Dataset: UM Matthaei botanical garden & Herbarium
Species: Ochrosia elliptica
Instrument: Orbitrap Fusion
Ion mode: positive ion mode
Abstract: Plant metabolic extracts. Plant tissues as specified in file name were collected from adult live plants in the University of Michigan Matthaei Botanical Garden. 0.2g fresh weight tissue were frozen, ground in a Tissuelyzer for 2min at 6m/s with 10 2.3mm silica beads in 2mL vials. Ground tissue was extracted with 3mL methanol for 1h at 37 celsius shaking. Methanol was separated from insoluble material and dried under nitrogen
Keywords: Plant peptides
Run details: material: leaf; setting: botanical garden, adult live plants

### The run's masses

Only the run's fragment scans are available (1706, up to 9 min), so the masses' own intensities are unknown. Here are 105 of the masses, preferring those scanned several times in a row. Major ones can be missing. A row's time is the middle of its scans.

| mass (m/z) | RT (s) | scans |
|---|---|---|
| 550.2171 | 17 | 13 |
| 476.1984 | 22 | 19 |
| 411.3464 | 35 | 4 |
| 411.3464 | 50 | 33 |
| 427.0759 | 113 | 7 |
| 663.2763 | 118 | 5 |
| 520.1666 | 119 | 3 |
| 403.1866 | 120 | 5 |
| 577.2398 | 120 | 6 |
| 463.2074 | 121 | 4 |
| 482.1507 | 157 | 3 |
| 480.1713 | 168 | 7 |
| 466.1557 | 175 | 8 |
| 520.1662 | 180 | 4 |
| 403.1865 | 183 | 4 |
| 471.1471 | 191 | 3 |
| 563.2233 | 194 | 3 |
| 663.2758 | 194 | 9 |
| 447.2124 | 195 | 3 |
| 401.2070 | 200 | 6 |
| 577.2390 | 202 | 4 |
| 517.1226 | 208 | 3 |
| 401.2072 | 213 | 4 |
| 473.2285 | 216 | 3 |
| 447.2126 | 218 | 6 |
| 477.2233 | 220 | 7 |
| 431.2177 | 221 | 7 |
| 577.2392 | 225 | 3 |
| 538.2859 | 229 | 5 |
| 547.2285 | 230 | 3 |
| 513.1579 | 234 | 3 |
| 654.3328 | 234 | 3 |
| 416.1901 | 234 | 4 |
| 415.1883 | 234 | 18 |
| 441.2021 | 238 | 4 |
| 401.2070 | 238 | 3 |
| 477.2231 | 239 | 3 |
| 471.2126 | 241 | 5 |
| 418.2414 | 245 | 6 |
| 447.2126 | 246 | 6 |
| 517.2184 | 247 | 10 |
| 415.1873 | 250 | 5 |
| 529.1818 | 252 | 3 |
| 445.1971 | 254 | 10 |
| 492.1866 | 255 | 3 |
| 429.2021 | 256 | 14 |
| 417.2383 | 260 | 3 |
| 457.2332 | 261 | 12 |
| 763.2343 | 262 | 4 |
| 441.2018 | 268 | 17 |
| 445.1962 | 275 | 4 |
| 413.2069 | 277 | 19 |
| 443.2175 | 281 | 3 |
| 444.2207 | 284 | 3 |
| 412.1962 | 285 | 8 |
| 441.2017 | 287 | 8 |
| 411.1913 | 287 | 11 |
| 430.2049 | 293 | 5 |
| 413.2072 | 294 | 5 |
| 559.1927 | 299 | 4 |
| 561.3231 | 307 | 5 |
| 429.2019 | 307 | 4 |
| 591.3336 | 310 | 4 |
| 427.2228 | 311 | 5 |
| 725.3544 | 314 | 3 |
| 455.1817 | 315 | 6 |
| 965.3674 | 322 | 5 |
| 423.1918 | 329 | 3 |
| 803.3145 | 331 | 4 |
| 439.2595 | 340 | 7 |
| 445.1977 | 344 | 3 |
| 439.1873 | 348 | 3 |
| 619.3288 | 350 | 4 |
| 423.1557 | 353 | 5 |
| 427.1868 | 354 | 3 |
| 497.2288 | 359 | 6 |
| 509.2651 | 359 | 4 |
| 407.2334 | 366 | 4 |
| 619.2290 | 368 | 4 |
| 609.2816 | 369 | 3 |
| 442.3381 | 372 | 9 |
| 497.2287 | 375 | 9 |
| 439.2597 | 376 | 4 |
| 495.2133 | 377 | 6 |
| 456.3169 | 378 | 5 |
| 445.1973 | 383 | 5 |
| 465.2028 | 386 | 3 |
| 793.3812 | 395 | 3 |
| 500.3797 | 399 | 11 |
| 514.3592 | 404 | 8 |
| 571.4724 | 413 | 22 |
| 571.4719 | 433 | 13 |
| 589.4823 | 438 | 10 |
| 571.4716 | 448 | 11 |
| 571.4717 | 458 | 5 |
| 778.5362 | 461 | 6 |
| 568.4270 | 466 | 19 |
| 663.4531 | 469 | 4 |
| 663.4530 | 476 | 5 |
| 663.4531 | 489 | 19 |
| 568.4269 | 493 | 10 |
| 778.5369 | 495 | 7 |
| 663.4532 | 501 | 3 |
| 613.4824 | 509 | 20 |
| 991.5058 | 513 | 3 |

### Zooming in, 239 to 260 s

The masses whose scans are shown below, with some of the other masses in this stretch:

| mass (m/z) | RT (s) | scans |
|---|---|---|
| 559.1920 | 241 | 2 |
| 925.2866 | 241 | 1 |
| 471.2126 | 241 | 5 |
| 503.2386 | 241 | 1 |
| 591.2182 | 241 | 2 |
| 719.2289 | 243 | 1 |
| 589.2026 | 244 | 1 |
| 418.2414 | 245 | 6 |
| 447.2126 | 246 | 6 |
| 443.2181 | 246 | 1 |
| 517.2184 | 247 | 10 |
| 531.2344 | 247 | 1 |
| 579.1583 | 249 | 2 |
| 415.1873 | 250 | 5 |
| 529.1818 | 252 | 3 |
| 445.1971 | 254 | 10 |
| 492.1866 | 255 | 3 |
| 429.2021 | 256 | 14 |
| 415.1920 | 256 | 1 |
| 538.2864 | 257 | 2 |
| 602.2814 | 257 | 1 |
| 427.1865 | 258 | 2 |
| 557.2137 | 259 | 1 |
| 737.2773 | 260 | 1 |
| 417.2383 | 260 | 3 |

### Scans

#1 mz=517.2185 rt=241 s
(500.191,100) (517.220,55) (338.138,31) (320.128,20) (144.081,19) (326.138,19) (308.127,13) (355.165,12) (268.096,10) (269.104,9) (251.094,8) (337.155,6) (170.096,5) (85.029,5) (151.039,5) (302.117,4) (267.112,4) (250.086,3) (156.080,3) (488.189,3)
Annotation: [M+H]+ of C26H32N2O9; probably Strictosidinic acid, C=CC1C(OC2OC(CO)C(O)C(O)C2O)OC=C(C(=O)O)C1CC1NCCc2c1[nH]c1ccccc21 or a near isomer.
Annotated peaks:
  85.029: C4H5O2+
  144.081: C10H10N+
  151.039: C8H7O3+
  170.096: C12H12N+
  268.096: C16H14NO3+
  308.127: C19H18NO3+
  320.128: C20H18NO3+
  326.138: C19H20NO4+
  337.155: C20H21N2O3+
  338.138: C20H20NO4+
  355.165: C20H23N2O4+
  500.191: C26H30NO9+ loss of NH3
  517.220: C26H33N2O9+ (precursor)

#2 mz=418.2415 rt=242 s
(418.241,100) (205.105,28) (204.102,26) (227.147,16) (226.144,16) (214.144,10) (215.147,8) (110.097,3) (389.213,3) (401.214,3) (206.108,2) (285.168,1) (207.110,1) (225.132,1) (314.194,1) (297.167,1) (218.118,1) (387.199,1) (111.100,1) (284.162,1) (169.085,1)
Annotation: Ion formula probably C24H36NO3S+.
Annotated peaks:
  110.097: C7H12N+
  204.102: C12H14NO2+
  205.105: C13H17S+
  214.144: C11H20NO3+
  215.147: C12H23OS+
  225.132: C13H21OS+
  226.144: C12H20NO3+
  227.147: C13H23OS+
  285.168: C19H25S+
  297.167: C20H25S+
  314.194: C20H28NS+
  389.213: C23H33O3S+ loss of CH3N
  401.214: C24H33O3S+ loss of NH3
  418.241: C24H36NO3S+ (precursor)

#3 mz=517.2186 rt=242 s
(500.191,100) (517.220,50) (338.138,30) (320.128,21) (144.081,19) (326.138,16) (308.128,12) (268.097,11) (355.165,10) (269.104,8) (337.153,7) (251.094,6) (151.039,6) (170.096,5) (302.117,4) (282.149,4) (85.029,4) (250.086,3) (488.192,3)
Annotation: [M+H]+ of C26H32N2O9; probably Strictosidinic acid, C=CC1C(OC2OC(CO)C(O)C(O)C2O)OC=C(C(=O)O)C1CC1NCCc2c1[nH]c1ccccc21 or a near isomer.
Annotated peaks:
  144.081: C10H10N+
  151.039: C8H7O3+
  170.096: C12H12N+
  268.097: C16H14NO3+
  308.128: C19H18NO3+
  320.128: C20H18NO3+
  326.138: C19H20NO4+
  338.138: C20H20NO4+
  355.165: C20H23N2O4+
  500.191: C26H30NO9+ loss of NH3
  517.220: C26H33N2O9+ (precursor)

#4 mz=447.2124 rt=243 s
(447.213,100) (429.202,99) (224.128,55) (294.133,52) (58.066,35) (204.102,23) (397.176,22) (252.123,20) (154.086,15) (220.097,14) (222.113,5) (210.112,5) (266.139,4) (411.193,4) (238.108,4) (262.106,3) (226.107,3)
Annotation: C23H31N2O7+; most likely C23H30N2O7 as [M+H]+. No structure assigned.
Annotated peaks:
  58.066: C3H8N+
  154.086: C8H12NO2+
  204.102: C12H14NO2+
  210.112: C11H16NO3+
  220.097: C12H14NO3+
  222.113: C12H16NO3+
  224.128: C12H18NO3+
  252.123: C13H18NO4+
  294.133: C15H20NO5+
  397.176: C22H25N2O5+
  429.202: C23H29N2O6+ loss of H2O
  447.213: C23H31N2O7+ (precursor)

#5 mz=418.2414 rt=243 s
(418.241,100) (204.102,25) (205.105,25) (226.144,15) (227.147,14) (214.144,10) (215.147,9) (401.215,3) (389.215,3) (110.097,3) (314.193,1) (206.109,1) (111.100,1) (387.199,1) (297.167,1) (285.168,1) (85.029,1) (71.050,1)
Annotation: Ion formula probably C24H36NO3S+.
Annotated peaks:
  110.097: C7H12N+
  204.102: C12H14NO2+
  205.105: C13H17S+
  214.144: C11H20NO3+
  215.147: C12H23OS+
  226.144: C12H20NO3+
  227.147: C13H23OS+
  285.168: C19H25S+
  297.167: C20H25S+
  314.193: C20H28NS+
  387.199: C23H31O3S+ loss of CH5N
  389.215: C23H33O3S+ loss of CH3N
  401.215: C24H33O3S+ loss of NH3
  418.241: C24H36NO3S+ (precursor)

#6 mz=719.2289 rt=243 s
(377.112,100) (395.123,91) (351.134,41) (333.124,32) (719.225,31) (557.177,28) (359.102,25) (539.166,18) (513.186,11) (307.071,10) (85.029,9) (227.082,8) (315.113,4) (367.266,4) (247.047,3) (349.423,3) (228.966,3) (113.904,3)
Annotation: Ion formula probably C33H39N2O16+.
Annotated peaks:
  85.029: C4H5O2+
  227.082: C13H11N2O2+
  307.071: C17H11N2O4+
  315.113: C20H15N2O2+
  333.124: C20H17N2O3+
  351.134: C20H19N2O4+
  359.102: C21H15N2O4+
  377.112: C21H17N2O5+
  395.123: C21H19N2O6+
  513.186: C26H29N2O9+
  539.166: C27H27N2O10+
  557.177: C27H29N2O11+
  719.225: C33H39N2O16+ (precursor)

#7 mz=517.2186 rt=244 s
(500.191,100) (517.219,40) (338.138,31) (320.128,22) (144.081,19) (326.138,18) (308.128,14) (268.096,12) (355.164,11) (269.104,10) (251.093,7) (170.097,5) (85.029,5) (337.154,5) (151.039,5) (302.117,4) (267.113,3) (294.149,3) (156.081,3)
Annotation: [M+H]+ of C26H32N2O9; probably Strictosidinic acid, C=CC1C(OC2OC(CO)C(O)C(O)C2O)OC=C(C(=O)O)C1CC1NCCc2c1[nH]c1ccccc21 or a near isomer. Likely class: Prenol lipids.
Annotated peaks:
  85.029: C4H5O2+
  144.081: C10H10N+
  151.039: C8H7O3+
  170.097: C12H12N+
  268.096: C16H14NO3+
  269.104: C16H15NO3+•
  308.128: C19H18NO3+
  320.128: C20H18NO3+
  326.138: C19H20NO4+
  337.154: C20H21N2O3+
  338.138: C20H20NO4+
  355.164: C20H23N2O4+
  500.191: C26H30NO9+ loss of NH3
  517.219: C26H33N2O9+ (precursor)

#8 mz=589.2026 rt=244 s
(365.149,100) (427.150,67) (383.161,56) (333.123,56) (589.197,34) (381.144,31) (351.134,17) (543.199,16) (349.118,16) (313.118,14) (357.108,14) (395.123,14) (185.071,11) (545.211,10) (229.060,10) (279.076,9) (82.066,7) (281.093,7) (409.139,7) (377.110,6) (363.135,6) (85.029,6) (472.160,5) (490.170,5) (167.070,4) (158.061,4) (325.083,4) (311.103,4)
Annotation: C28H33N2O12+; most likely C28H32N2O12 as [M+H]+. No structure assigned.
Annotated peaks:
  82.066: C5H8N+
  85.029: C4H5O2+
  158.061: C10H8NO+
  167.070: C9H11O3+
  185.071: C11H9N2O+
  229.060: C12H9N2O3+
  279.076: C16H11N2O3+
  281.093: C16H13N2O3+
  313.118: C17H17N2O4+
  333.123: C20H17N2O3+
  349.118: C20H17N2O4+
  351.134: C20H19N2O4+
  357.108: C18H17N2O6+
  363.135: C21H19N2O4+
  365.149: C21H21N2O4+
  381.144: C21H21N2O5+
  383.161: C21H23N2O5+
  395.123: C21H19N2O6+
  409.139: C22H21N2O6+
  427.150: C22H23N2O7+
  472.160: C24H26NO9+
  490.170: C24H28NO10+ loss of C4H5NO2
  543.199: C27H31N2O10+ loss of CH2O2
  545.211: C27H33N2O10+ loss of CO2
  589.197: C28H33N2O12+ (precursor)

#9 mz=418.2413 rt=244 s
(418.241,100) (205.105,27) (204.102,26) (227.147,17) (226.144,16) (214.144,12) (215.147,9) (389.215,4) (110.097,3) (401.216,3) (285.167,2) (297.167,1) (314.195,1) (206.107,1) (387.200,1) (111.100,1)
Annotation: The ion is C23H33N2O5+. The selected precursor is its M+1 isotope peak.

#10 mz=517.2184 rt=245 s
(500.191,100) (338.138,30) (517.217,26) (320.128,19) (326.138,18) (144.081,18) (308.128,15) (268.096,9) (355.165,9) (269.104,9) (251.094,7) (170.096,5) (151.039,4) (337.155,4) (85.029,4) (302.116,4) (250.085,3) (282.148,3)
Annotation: [M+H]+ of C26H32N2O9; probably Strictosidinic acid, C=CC1C(OC2OC(CO)C(O)C(O)C2O)OC=C(C(=O)O)C1CC1NCCc2c1[nH]c1ccccc21 or a near isomer. Likely class: Prenol lipids.
Annotated peaks:
  85.029: C4H5O2+
  144.081: C10H10N+
  151.039: C8H7O3+
  170.096: C12H12N+
  268.096: C16H14NO3+
  308.128: C19H18NO3+
  320.128: C20H18NO3+
  326.138: C19H20NO4+
  337.155: C20H21N2O3+
  338.138: C20H20NO4+
  355.165: C20H23N2O4+
  500.191: C26H30NO9+ loss of NH3
  517.217: C26H33N2O9+ (precursor)

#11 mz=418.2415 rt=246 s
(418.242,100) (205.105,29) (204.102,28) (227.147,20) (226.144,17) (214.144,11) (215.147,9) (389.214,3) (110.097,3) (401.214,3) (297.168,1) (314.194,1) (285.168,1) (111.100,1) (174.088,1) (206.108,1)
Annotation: The ion is C23H33N2O5+. The selected precursor is its M+1 isotope peak.

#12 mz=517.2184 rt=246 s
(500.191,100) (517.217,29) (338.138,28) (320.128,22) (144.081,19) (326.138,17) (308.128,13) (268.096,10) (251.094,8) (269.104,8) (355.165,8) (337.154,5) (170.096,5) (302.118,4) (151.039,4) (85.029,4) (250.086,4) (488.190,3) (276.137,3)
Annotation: [M+H]+ of C26H32N2O9; probably Strictosidinic acid, C=CC1C(OC2OC(CO)C(O)C(O)C2O)OC=C(C(=O)O)C1CC1NCCc2c1[nH]c1ccccc21 or a near isomer.
Annotated peaks:
  85.029: C4H5O2+
  144.081: C10H10N+
  151.039: C8H7O3+
  170.096: C12H12N+
  268.096: C16H14NO3+
  308.128: C19H18NO3+
  320.128: C20H18NO3+
  326.138: C19H20NO4+
  337.154: C20H21N2O3+
  338.138: C20H20NO4+
  355.165: C20H23N2O4+
  500.191: C26H30NO9+ loss of NH3
  517.217: C26H33N2O9+ (precursor)

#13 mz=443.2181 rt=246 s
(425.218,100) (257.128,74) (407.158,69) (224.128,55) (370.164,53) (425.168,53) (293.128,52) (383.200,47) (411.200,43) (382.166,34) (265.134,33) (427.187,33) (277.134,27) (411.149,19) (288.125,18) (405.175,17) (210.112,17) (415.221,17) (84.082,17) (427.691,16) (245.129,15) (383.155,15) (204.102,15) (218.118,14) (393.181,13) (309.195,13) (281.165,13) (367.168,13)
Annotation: Mass differences fit C6H10O5 to 281.165. Fragments with one fitting formula: 84.082 C5H10N+. Often a marker: 84.082 (lysine or pipecolate immonium); isomers are possible. No confident formula. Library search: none.

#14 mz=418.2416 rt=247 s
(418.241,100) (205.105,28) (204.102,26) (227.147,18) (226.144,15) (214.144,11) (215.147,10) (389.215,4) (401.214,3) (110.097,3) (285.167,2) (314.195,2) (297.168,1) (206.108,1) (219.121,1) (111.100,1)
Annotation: The ion is C23H33N2O5+. The selected precursor is its M+1 isotope peak.

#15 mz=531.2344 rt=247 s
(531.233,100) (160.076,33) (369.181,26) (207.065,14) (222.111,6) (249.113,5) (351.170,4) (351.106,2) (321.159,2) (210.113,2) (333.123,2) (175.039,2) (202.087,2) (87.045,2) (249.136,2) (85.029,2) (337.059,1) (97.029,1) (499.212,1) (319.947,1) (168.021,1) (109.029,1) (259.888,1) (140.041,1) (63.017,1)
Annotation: Ion formula probably C27H35N2O9+.
Annotated peaks:
  85.029: C4H5O2+
  87.045: C4H7O2+
  97.029: C5H5O2+
  160.076: C10H10NO+
  175.039: C10H7O3+
  202.087: C12H12NO2+
  207.065: C11H11O4+
  210.113: C11H16NO3+
  249.113: C14H17O4+
  321.159: C20H21N2O2+
  351.106: C17H19O8+
  351.170: C21H23N2O3+
  369.181: C21H25N2O4+
  531.233: C27H35N2O9+ (precursor)
Structure candidates for C27H34N2O9 [M+H]+, most likely first:
  Glabratine, C=CC(CO)C1CC2c3[nH]c4cccc(OC5OC(CO)C(O)C(O)C5O)c4c3CCN2C=C1C(=O)OC (21%)
  COC(=O)C1=COC(C)C2CN3CCc4c([nH]c5cccc(OC6OC(CO)C(O)C(O)C6O)c45)C3CC12 (15%)
  something else (64%)

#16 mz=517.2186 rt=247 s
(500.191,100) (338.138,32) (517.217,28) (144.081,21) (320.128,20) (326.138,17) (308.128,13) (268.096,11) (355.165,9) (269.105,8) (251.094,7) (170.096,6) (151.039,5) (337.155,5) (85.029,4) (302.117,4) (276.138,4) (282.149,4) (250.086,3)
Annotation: [M+H]+ of C26H32N2O9; probably Strictosidinic acid, C=CC1C(OC2OC(CO)C(O)C(O)C2O)OC=C(C(=O)O)C1CC1NCCc2c1[nH]c1ccccc21 or a near isomer.
Annotated peaks:
  85.029: C4H5O2+
  144.081: C10H10N+
  151.039: C8H7O3+
  170.096: C12H12N+
  268.096: C16H14NO3+
  308.128: C19H18NO3+
  320.128: C20H18NO3+
  326.138: C19H20NO4+
  337.155: C20H21N2O3+
  338.138: C20H20NO4+
  355.165: C20H23N2O4+
  500.191: C26H30NO9+ loss of NH3
  517.217: C26H33N2O9+ (precursor)

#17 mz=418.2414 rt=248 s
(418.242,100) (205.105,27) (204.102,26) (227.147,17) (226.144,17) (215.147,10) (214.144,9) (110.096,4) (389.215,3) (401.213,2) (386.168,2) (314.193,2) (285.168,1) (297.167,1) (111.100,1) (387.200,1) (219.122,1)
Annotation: The ion is C23H33N2O5+. The selected precursor is its M+1 isotope peak.

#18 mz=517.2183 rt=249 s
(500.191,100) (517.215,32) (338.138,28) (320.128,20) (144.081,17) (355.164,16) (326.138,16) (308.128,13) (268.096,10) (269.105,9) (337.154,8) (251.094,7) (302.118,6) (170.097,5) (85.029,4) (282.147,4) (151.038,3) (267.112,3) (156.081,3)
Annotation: [M+H]+ of C26H32N2O9; probably Strictosidinic acid, C=CC1C(OC2OC(CO)C(O)C(O)C2O)OC=C(C(=O)O)C1CC1NCCc2c1[nH]c1ccccc21 or a near isomer.
Annotated peaks:
  85.029: C4H5O2+
  144.081: C10H10N+
  170.097: C12H12N+
  268.096: C16H14NO3+
  308.128: C19H18NO3+
  320.128: C20H18NO3+
  326.138: C19H20NO4+
  337.154: C20H21N2O3+
  338.138: C20H20NO4+
  355.164: C20H23N2O4+
  500.191: C26H30NO9+ loss of NH3
  517.215: C26H33N2O9+ (precursor)

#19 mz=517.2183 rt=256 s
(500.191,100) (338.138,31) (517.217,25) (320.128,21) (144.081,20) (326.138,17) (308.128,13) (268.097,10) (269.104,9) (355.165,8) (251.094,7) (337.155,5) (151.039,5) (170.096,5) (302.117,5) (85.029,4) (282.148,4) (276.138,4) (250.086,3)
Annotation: [M+H]+ of C26H32N2O9; probably Strictosidinic acid, C=CC1C(OC2OC(CO)C(O)C(O)C2O)OC=C(C(=O)O)C1CC1NCCc2c1[nH]c1ccccc21 or a near isomer.
Annotated peaks:
  85.029: C4H5O2+
  144.081: C10H10N+
  151.039: C8H7O3+
  170.096: C12H12N+
  268.097: C16H14NO3+
  308.128: C19H18NO3+
  320.128: C20H18NO3+
  326.138: C19H20NO4+
  337.155: C20H21N2O3+
  338.138: C20H20NO4+
  355.165: C20H23N2O4+
  500.191: C26H30NO9+ loss of NH3
  517.217: C26H33N2O9+ (precursor)

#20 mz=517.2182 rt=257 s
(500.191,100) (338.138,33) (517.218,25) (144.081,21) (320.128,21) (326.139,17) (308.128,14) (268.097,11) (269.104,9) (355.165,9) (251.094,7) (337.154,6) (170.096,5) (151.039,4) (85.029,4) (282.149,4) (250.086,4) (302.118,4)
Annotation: [M+H]+ of C26H32N2O9; probably Strictosidinic acid, C=CC1C(OC2OC(CO)C(O)C(O)C2O)OC=C(C(=O)O)C1CC1NCCc2c1[nH]c1ccccc21 or a near isomer. Likely class: Prenol lipids.
Annotated peaks:
  144.081: C10H10N+
  151.039: C8H7O3+
  170.096: C12H12N+
  268.097: C16H14NO3+
  308.128: C19H18NO3+
  320.128: C20H18NO3+
  326.139: C19H20NO4+
  337.154: C20H21N2O3+
  338.138: C20H20NO4+
  355.165: C20H23N2O4+
  500.191: C26H30NO9+ loss of NH3
  517.218: C26H33N2O9+ (precursor)

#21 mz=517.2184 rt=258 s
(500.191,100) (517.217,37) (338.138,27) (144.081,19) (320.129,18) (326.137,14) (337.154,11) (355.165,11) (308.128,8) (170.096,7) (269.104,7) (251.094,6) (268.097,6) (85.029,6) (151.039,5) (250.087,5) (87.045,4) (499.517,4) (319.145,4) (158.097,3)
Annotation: [M+H]+ of C26H32N2O9; probably Strictosidinic acid, C=CC1C(OC2OC(CO)C(O)C(O)C2O)OC=C(C(=O)O)C1CC1NCCc2c1[nH]c1ccccc21 or a near isomer. Likely class: Prenol lipids.
Annotated peaks:
  85.029: C4H5O2+
  144.081: C10H10N+
  151.039: C8H7O3+
  170.096: C12H12N+
  250.087: C16H12NO2+
  268.097: C16H14NO3+
  308.128: C19H18NO3+
  320.129: C20H18NO3+
  326.137: C16H22O7+•
  337.154: C20H21N2O3+
  338.138: C20H20NO4+
  355.165: C20H23N2O4+
  500.191: C26H30NO9+ loss of NH3
  517.217: C26H33N2O9+ (precursor)

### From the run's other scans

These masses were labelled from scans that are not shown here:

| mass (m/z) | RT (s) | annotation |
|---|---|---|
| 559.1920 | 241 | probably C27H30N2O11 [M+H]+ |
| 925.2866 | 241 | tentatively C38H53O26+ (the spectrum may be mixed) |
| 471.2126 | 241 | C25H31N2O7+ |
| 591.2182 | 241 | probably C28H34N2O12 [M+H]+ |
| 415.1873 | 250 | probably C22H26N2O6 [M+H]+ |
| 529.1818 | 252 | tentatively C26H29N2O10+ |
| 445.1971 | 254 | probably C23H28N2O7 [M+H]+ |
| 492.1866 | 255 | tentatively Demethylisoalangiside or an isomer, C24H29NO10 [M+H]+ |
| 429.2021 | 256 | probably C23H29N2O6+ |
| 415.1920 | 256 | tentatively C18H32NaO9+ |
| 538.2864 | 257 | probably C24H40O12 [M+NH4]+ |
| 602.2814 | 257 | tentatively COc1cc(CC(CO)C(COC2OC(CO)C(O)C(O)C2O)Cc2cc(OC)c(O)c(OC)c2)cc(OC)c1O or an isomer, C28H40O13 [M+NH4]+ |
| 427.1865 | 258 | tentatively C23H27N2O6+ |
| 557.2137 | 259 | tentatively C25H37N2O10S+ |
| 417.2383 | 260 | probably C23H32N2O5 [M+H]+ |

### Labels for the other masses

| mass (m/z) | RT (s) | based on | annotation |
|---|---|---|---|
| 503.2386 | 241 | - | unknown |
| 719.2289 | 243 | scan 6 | tentatively C33H39N2O16+ |
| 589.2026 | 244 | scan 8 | probably C28H32N2O12 [M+H]+ |
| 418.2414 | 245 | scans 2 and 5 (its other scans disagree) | tentatively C24H36NO3S+ |
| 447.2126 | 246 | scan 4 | probably C23H30N2O7 [M+H]+ |
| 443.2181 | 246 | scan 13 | unknown |
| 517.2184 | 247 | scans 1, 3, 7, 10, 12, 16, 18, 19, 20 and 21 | likely Strictosidinic acid or an isomer, C26H32N2O9 [M+H]+ |
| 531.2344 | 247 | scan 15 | tentatively C27H35N2O9+ |
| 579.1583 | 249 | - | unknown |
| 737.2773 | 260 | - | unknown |